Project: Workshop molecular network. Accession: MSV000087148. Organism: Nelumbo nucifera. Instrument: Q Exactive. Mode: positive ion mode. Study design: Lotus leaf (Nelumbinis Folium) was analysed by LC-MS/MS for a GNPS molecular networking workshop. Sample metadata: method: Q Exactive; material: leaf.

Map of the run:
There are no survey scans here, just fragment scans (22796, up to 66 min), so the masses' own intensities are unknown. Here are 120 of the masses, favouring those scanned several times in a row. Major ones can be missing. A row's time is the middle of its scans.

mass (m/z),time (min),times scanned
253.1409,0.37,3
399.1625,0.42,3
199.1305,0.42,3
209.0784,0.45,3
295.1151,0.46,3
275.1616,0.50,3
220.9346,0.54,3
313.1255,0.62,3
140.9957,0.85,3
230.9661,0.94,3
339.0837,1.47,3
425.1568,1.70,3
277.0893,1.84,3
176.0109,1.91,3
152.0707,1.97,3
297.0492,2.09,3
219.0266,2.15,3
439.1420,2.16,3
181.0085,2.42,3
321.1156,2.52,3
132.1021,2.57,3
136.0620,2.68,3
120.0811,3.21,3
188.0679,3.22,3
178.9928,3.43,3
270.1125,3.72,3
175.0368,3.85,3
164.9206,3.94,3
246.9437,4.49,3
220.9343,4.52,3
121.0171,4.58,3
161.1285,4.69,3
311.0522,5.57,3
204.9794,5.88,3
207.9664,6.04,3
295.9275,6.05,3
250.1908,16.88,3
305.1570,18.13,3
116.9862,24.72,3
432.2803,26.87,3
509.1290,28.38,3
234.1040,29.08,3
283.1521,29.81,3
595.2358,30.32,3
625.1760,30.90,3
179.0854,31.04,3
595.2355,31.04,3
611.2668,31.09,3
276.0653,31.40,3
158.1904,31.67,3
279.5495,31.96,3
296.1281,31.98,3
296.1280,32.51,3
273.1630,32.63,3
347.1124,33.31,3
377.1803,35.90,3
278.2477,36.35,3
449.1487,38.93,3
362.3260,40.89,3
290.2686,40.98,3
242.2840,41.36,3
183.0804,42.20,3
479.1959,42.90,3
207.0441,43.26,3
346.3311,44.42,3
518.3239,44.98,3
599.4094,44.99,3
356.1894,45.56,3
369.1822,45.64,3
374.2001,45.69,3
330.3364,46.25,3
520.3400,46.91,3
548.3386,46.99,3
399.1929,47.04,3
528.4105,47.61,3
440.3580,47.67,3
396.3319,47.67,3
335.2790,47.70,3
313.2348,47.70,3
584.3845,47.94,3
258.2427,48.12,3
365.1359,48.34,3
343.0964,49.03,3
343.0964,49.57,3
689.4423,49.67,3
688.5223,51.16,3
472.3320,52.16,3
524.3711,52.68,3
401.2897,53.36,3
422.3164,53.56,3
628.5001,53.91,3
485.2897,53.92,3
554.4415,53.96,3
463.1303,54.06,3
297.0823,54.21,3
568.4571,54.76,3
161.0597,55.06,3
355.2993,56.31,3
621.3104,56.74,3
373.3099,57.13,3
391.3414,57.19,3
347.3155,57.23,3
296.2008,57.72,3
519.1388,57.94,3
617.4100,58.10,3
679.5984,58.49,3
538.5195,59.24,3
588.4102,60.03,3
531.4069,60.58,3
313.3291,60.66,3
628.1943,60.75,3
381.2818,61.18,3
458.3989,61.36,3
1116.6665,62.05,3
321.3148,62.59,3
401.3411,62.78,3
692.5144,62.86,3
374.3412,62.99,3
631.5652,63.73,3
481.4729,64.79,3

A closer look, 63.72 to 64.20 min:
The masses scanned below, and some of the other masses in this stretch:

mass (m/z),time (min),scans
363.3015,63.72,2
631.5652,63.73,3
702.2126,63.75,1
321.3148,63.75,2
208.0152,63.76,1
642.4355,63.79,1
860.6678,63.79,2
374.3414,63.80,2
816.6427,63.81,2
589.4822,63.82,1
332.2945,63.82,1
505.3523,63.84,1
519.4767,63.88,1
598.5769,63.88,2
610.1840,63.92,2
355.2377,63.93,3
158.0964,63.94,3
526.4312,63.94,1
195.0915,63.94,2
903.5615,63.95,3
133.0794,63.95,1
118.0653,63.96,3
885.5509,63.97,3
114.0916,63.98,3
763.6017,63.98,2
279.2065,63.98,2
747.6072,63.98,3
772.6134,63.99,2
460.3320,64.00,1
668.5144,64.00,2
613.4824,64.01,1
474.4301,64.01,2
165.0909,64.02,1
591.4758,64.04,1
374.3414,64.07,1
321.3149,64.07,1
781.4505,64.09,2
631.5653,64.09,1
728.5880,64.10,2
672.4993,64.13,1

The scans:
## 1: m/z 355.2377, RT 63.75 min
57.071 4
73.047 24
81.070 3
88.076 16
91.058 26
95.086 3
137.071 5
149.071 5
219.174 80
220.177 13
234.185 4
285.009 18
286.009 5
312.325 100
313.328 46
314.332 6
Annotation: The ion is C22H31N2O2+. Some main peaks are unassigned, so the spectrum may be mixed.

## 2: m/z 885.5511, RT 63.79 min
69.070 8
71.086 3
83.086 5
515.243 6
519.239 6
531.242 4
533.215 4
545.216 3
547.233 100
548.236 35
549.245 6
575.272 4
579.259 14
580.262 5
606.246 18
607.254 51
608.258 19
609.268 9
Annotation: Ion C55H73N4O6+, likely [M+H]+ of C55H72N4O6; structure open.

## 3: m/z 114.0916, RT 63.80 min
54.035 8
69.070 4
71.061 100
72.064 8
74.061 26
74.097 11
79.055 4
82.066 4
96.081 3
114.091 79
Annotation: Ion C6H12NO+, likely [M+H]+ of C6H11NO; structure open.

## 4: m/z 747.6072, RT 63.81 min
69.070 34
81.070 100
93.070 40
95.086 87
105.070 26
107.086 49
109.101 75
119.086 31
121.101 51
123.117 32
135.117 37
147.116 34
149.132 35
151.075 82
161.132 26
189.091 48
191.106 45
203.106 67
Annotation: Formula candidates: C53H79O2+, score 0.71; C41H83N2O9+, score 0.08. If right, neutral C53H78O2, [M+H]+. Assuming C53H79O2+: assigned product ions: 203.106 C13H15O2+, 191.106 C12H15O2+, 189.091 C12H13O2+, 161.132 C12H17+, 151.075 C9H11O2+, 149.132 C11H17+, 147.116 C11H15+, 135.117 C10H15+, 123.117 C9H15+, 121.101 C9H13+, 119.086 C9H11+, 109.101 C8H13+, 107.086 C8H11+, 105.070 C8H9+, 95.086 C7H11+, 93.070 C7H9+, 81.070 C6H9+, 69.070 C5H9+.

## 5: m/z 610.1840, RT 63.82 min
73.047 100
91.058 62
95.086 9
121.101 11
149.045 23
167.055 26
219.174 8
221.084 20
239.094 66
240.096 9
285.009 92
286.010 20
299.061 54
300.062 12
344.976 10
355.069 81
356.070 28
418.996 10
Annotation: Likely siloxane background ion.

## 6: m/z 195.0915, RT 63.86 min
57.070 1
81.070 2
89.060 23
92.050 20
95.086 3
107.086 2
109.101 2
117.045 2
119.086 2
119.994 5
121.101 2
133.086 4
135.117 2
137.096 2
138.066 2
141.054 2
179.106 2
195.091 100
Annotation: Best ion formula, uncertain: C13H11N2+. Possibly formed in the source.

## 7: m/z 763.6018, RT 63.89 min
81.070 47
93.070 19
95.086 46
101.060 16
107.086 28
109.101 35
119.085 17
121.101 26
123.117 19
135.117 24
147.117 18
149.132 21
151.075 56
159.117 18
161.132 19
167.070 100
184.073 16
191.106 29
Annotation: Fragments with one fitting formula: 161.132 C12H17+, 159.117 C12H15+, 149.132 C11H17+, 147.117 C11H15+, 135.117 C10H15+, 123.117 C9H15+, 121.101 C9H13+, 119.085 C9H11+, 109.101 C8H13+, 107.086 C8H11+, 101.060 C5H9O2+, 95.086 C7H11+, 93.070 C7H9+, 81.070 C6H9+.

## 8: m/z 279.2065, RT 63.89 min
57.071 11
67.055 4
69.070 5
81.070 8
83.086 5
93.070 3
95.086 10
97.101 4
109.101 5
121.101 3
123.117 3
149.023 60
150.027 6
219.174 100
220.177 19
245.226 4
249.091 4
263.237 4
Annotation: Best ion formula, uncertain: C16H27N2O2+.
Fragment ions: 219.174 C15H23O+ (loss of CH4N2O); 109.101 C8H13+; 95.086 C7H11+; 83.086 C6H11+; 81.070 C6H9+; 69.070 C5H9+; 57.071 C4H9+
Ranked candidates for C16H26N2O2 [M+H]+: (3,5-ditert-butyl-4-hydroxyphenyl)methylurea, CC(C)(C)c1cc(CNC(N)=O)cc(C(C)(C)C)c1O, p=13%; CN(Cc1cc(C(C)(C)C)c(O)c(C(C)(C)C)c1)N=O (in silico), p=9%; none of these, p=78%

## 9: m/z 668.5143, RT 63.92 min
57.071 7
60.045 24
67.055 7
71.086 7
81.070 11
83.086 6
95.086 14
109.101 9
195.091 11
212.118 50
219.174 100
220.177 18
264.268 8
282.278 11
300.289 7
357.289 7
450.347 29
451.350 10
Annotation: Fragments with one fitting formula: 109.101 C8H13+, 95.086 C7H11+, 83.086 C6H11+, 81.070 C6H9+.

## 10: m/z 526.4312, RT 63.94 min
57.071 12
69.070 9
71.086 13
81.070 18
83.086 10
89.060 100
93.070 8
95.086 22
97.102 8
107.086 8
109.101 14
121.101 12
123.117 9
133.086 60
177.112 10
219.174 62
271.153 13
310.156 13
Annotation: Best ion formula, uncertain: C27H60NO8+. The call may need more than this one scan.
Fragment ions: 219.174 C15H23O+; 123.117 C9H15+; 121.101 C9H13+; 109.101 C8H13+; 107.086 C8H11+; 97.102 C7H13+; 95.086 C7H11+; 93.070 C7H9+; 83.086 C6H11+; 81.070 C6H9+; 71.086 C5H11+; 69.070 C5H9+; 57.071 C4H9+
Ranked candidates for C27H56O8 [M+NH4]+: CCCCCCCCCCCCCOCCOCCOCCOCCOCCOCCOCCO, p=26%; CC(C)CCCCCCCCCCOCCOCCOCCOCCOCCOCCOCCO, p=6%; none of these, p=68%

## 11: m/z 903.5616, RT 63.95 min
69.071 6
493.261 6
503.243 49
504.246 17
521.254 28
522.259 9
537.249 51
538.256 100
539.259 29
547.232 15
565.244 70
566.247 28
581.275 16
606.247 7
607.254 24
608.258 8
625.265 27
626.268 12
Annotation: [M+H]+ of C55H74N4O7; a weak lead is C=Cc1c(C)c2cc3nc(c4c5nc(cc6[nH]c(cc1[nH]2)c(C)c6CC)C(C)=C5C(=O)OC4(O)C(=O)OC)C(CCC(=O)OCC=C(C)CCCC(C)CCCC(C)CCCC(C)C)C3C or something close to it.
Fragment ions: 625.265 C35H37N4O7+; 581.275 C34H37N4O5+; 565.244 C33H33N4O5+; 547.232 C30H33N3O7+•; 538.256 C29H36N3O7+; 537.249 C32H33N4O4+; 69.071 C5H9+

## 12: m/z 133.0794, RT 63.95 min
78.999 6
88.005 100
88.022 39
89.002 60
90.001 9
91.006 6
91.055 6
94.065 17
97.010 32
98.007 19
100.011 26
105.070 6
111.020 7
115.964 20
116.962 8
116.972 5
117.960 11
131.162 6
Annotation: Best ion formula, uncertain: C5H13N2S+. The call may need more than this one scan. Some main peaks are unassigned, so the spectrum may be mixed.

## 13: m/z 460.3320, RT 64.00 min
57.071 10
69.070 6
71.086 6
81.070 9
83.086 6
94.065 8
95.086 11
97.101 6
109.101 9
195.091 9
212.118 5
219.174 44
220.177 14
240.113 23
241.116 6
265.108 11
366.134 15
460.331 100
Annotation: Fragments with one fitting formula: 109.101 C8H13+, 97.101 C7H13+, 95.086 C7H11+, 94.065 C6H8N+, 83.086 C6H11+, 81.070 C6H9+, 71.086 C5H11+, 69.070 C5H9+.

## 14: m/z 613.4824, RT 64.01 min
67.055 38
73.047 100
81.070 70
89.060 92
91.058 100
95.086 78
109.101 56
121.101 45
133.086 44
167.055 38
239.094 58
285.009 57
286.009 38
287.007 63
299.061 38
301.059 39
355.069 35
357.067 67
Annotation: Best ion formula, uncertain: C39H65O5+.
Fragment ions: 121.101 C9H13+; 109.101 C8H13+; 95.086 C7H11+; 81.070 C6H9+; 67.055 C5H7+

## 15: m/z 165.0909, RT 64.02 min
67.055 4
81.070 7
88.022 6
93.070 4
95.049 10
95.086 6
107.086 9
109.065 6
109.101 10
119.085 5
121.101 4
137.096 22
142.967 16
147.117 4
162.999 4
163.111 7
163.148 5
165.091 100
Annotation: The ion is C10H13O2+.
Fragment ions: 165.091 precursor; 137.096 C9H13O+ (loss of CO); 121.101 C9H13+ (loss of CO2); 119.085 C9H11+ (loss of CH2O2); 109.101 C8H13+ (loss of C2O2); 109.065 C7H9O+ (loss of C3H4O); 107.086 C8H11+ (loss of C2H2O2); 95.086 C7H11+ (loss of C3H2O2); 95.049 C6H7O+ (loss of C4H6O); 93.070 C7H9+ (loss of C3H4O2); 81.070 C6H9+ (loss of C4H4O2); 67.055 C5H7+ (loss of C5H6O2)
Ranked candidates for C10H12O2 [M+H]+: CC1=C2CCC(C)C=C2OC1=O, p=7%; 6-methylbicyclo[4.1.0]hept-2-ene-1,2-dicarbaldehyde, CC12CCC=C(C=O)C1(C=O)C2, p=3%; 2-propylidenecyclopent-3-ene-1,3-dicarbaldehyde, CCC=C1C(C=O)=CCC1C=O, p=3%; none of these, p=87%

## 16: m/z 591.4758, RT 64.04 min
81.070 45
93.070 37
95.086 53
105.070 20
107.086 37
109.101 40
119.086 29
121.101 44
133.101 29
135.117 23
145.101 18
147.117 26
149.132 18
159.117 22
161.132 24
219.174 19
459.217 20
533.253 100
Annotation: Fragments with one fitting formula: 161.132 C12H17+, 159.117 C12H15+, 149.132 C11H17+, 147.117 C11H15+, 145.101 C11H13+, 135.117 C10H15+, 133.101 C10H13+, 121.101 C9H13+, 119.086 C9H11+, 109.101 C8H13+, 107.086 C8H11+, 105.070 C8H9+, 95.086 C7H11+, 93.070 C7H9+, 81.070 C6H9+.

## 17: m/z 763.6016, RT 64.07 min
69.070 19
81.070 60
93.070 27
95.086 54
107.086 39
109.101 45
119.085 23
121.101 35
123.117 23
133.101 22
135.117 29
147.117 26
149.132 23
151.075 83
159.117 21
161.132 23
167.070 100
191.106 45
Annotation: Fragments with one fitting formula: 161.132 C12H17+, 159.117 C12H15+, 149.132 C11H17+, 147.117 C11H15+, 135.117 C10H15+, 133.101 C10H13+, 123.117 C9H15+, 121.101 C9H13+, 119.085 C9H11+, 109.101 C8H13+, 107.086 C8H11+, 95.086 C7H11+, 93.070 C7H9+, 81.070 C6H9+.

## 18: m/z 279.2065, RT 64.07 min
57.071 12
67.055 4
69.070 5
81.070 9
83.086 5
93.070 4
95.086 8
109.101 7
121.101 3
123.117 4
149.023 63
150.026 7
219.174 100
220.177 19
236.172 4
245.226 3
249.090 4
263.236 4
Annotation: Best ion formula, uncertain: C16H27N2O2+.
Fragment ions: 219.174 C15H23O+ (loss of CH4N2O); 109.101 C8H13+; 95.086 C7H11+; 83.086 C6H11+; 81.070 C6H9+; 69.070 C5H9+; 57.071 C4H9+
Ranked candidates for C16H26N2O2 [M+H]+: (3,5-ditert-butyl-4-hydroxyphenyl)methylurea, CC(C)(C)c1cc(CNC(N)=O)cc(C(C)(C)C)c1O, p=13%; CN(Cc1cc(C(C)(C)C)c(O)c(C(C)(C)C)c1)N=O (in silico), p=9%; none of these, p=78%

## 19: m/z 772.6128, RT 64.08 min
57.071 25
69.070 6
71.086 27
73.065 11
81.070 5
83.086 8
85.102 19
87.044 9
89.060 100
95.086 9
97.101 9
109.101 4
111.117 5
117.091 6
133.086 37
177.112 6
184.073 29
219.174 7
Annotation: [M+NH4]+ of C40H82O12; a weak lead is CCCCCCCCCCCCCCCCCCOCCOCCOCCOCCOCCOCCOCCOCCOCCOCCOCCO or something close to it.
Fragment ions: 219.174 C15H23O+; 177.112 C8H17O4+; 133.086 C6H13O3+; 117.091 C6H13O2+; 111.117 C8H15+; 109.101 C8H13+; 97.101 C7H13+; 95.086 C7H11+; 89.060 C4H9O2+; 87.044 C4H7O2+; 85.102 C6H13+; 83.086 C6H11+; 81.070 C6H9+; 73.065 C4H9O+; 71.086 C5H11+; 69.070 C5H9+; 57.071 C4H9+

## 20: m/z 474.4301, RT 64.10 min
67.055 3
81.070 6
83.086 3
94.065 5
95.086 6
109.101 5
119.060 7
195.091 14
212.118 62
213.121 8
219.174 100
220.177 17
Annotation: Fragments with one fitting formula: 119.060 C7H7N2+, 109.101 C8H13+, 95.086 C7H11+, 94.065 C6H8N+, 81.070 C6H9+.

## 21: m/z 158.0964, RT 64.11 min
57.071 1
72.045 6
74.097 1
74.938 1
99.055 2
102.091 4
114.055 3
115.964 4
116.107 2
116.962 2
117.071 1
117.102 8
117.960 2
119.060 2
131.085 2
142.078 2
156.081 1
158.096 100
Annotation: Best ion formula, uncertain: C11H12N+. The call may need more than this one scan.

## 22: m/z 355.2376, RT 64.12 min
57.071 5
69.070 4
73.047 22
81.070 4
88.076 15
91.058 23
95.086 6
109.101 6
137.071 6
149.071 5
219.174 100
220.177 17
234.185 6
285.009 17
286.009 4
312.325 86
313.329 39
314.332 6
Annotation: [M+H]+ of C22H30N2O2; a weak lead is 1-[(3,5-ditert-butyl-4-hydroxyphenyl)methyl]-3-phenylurea, CC(C)(C)c1cc(CNC(=O)Nc2ccccc2)cc(C(C)(C)C)c1O or something close to it. Some main peaks are unassigned, so the spectrum may be mixed.

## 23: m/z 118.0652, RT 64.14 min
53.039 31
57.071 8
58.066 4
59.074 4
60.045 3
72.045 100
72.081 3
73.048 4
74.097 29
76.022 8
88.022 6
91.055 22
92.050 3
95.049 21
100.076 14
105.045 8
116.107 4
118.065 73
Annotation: The ion is C8H8N+.

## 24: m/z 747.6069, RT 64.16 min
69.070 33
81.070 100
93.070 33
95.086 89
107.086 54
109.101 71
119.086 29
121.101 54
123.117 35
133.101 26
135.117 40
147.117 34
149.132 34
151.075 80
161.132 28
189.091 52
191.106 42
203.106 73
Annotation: Formula candidates: C53H79O2+, score 0.73. If right, neutral C53H78O2, [M+H]+. Assuming C53H79O2+: assigned ions: 203.106 C13H15O2+, 191.106 C12H15O2+, 189.091 C12H13O2+, 161.132 C12H17+, 151.075 C9H11O2+, 149.132 C11H17+, 147.117 C11H15+, 135.117 C10H15+, 133.101 C10H13+, 123.117 C9H15+, 121.101 C9H13+, 119.086 C9H11+, 109.101 C8H13+, 107.086 C8H11+, 95.086 C7H11+, 93.070 C7H9+, 81.070 C6H9+, 69.070 C5H9+.

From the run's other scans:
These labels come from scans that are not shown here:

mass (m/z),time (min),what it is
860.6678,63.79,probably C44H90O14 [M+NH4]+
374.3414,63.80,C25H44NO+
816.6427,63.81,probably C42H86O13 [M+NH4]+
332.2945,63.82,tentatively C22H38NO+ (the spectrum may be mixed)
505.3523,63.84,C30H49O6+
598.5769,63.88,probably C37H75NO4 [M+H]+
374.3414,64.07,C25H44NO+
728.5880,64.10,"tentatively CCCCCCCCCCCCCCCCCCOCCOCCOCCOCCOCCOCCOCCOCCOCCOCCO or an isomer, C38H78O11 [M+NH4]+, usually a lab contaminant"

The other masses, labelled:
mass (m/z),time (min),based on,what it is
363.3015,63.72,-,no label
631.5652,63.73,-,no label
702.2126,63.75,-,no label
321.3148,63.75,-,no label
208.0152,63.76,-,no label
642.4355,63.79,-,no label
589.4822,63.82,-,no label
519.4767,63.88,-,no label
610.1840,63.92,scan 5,probably a siloxane background ion
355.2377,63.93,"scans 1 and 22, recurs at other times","tentatively 1-[(3,5-ditert-butyl-4-hydroxyphenyl)methyl]-3-phenylurea or an isomer, C22H30N2O2 [M+H]+ (the spectrum may be mixed) (perhaps background, or a peak's tail)"
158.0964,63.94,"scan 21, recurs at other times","tentatively C11H12N+ (perhaps background, or a peak's tail)"
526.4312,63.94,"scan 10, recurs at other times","tentatively C27H60NO8+ (perhaps background, or a peak's tail)"
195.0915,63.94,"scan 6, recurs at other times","tentatively C13H11N2+ (perhaps background, or a peak's tail)"
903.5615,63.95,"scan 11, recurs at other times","tentatively C=Cc1c(C)c2cc3nc(c4c5nc(cc6[nH]c(cc1[nH]2)c(C)c6CC)C(C)=C5C(=O)OC4(O)C(=O)OC)C(CCC(=O)OCC=C(C)CCCC(C)CCCC(C)CCCC(C)C)C3C or an isomer, C55H74N4O7 [M+H]+ (perhaps background, or a peak's tail)"
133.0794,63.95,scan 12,tentatively C5H13N2S+ (the spectrum may be mixed)
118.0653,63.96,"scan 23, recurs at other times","probably C8H8N+ (perhaps background, or a peak's tail)"
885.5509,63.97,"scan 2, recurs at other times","probably C55H72N4O6 [M+H]+ (perhaps background, or a peak's tail)"
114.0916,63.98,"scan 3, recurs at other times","probably C6H11NO [M+H]+ (perhaps background, or a peak's tail)"
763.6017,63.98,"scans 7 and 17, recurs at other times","no label (perhaps background, or a peak's tail)"
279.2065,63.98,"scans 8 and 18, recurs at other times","tentatively C16H27N2O2+ (perhaps background, or a peak's tail)"
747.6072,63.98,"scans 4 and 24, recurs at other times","no label (perhaps background, or a peak's tail)"
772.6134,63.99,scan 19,"tentatively CCCCCCCCCCCCCCCCCCOCCOCCOCCOCCOCCOCCOCCOCCOCCOCCOCCO or an isomer, C40H82O12 [M+NH4]+, usually a lab contaminant"
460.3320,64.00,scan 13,no label
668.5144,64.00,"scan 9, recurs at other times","no label (perhaps background, or a peak's tail)"
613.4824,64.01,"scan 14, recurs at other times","tentatively C39H65O5+ (perhaps background, or a peak's tail)"
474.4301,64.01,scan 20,no label
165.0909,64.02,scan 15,C10H13O2+
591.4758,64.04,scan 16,no label
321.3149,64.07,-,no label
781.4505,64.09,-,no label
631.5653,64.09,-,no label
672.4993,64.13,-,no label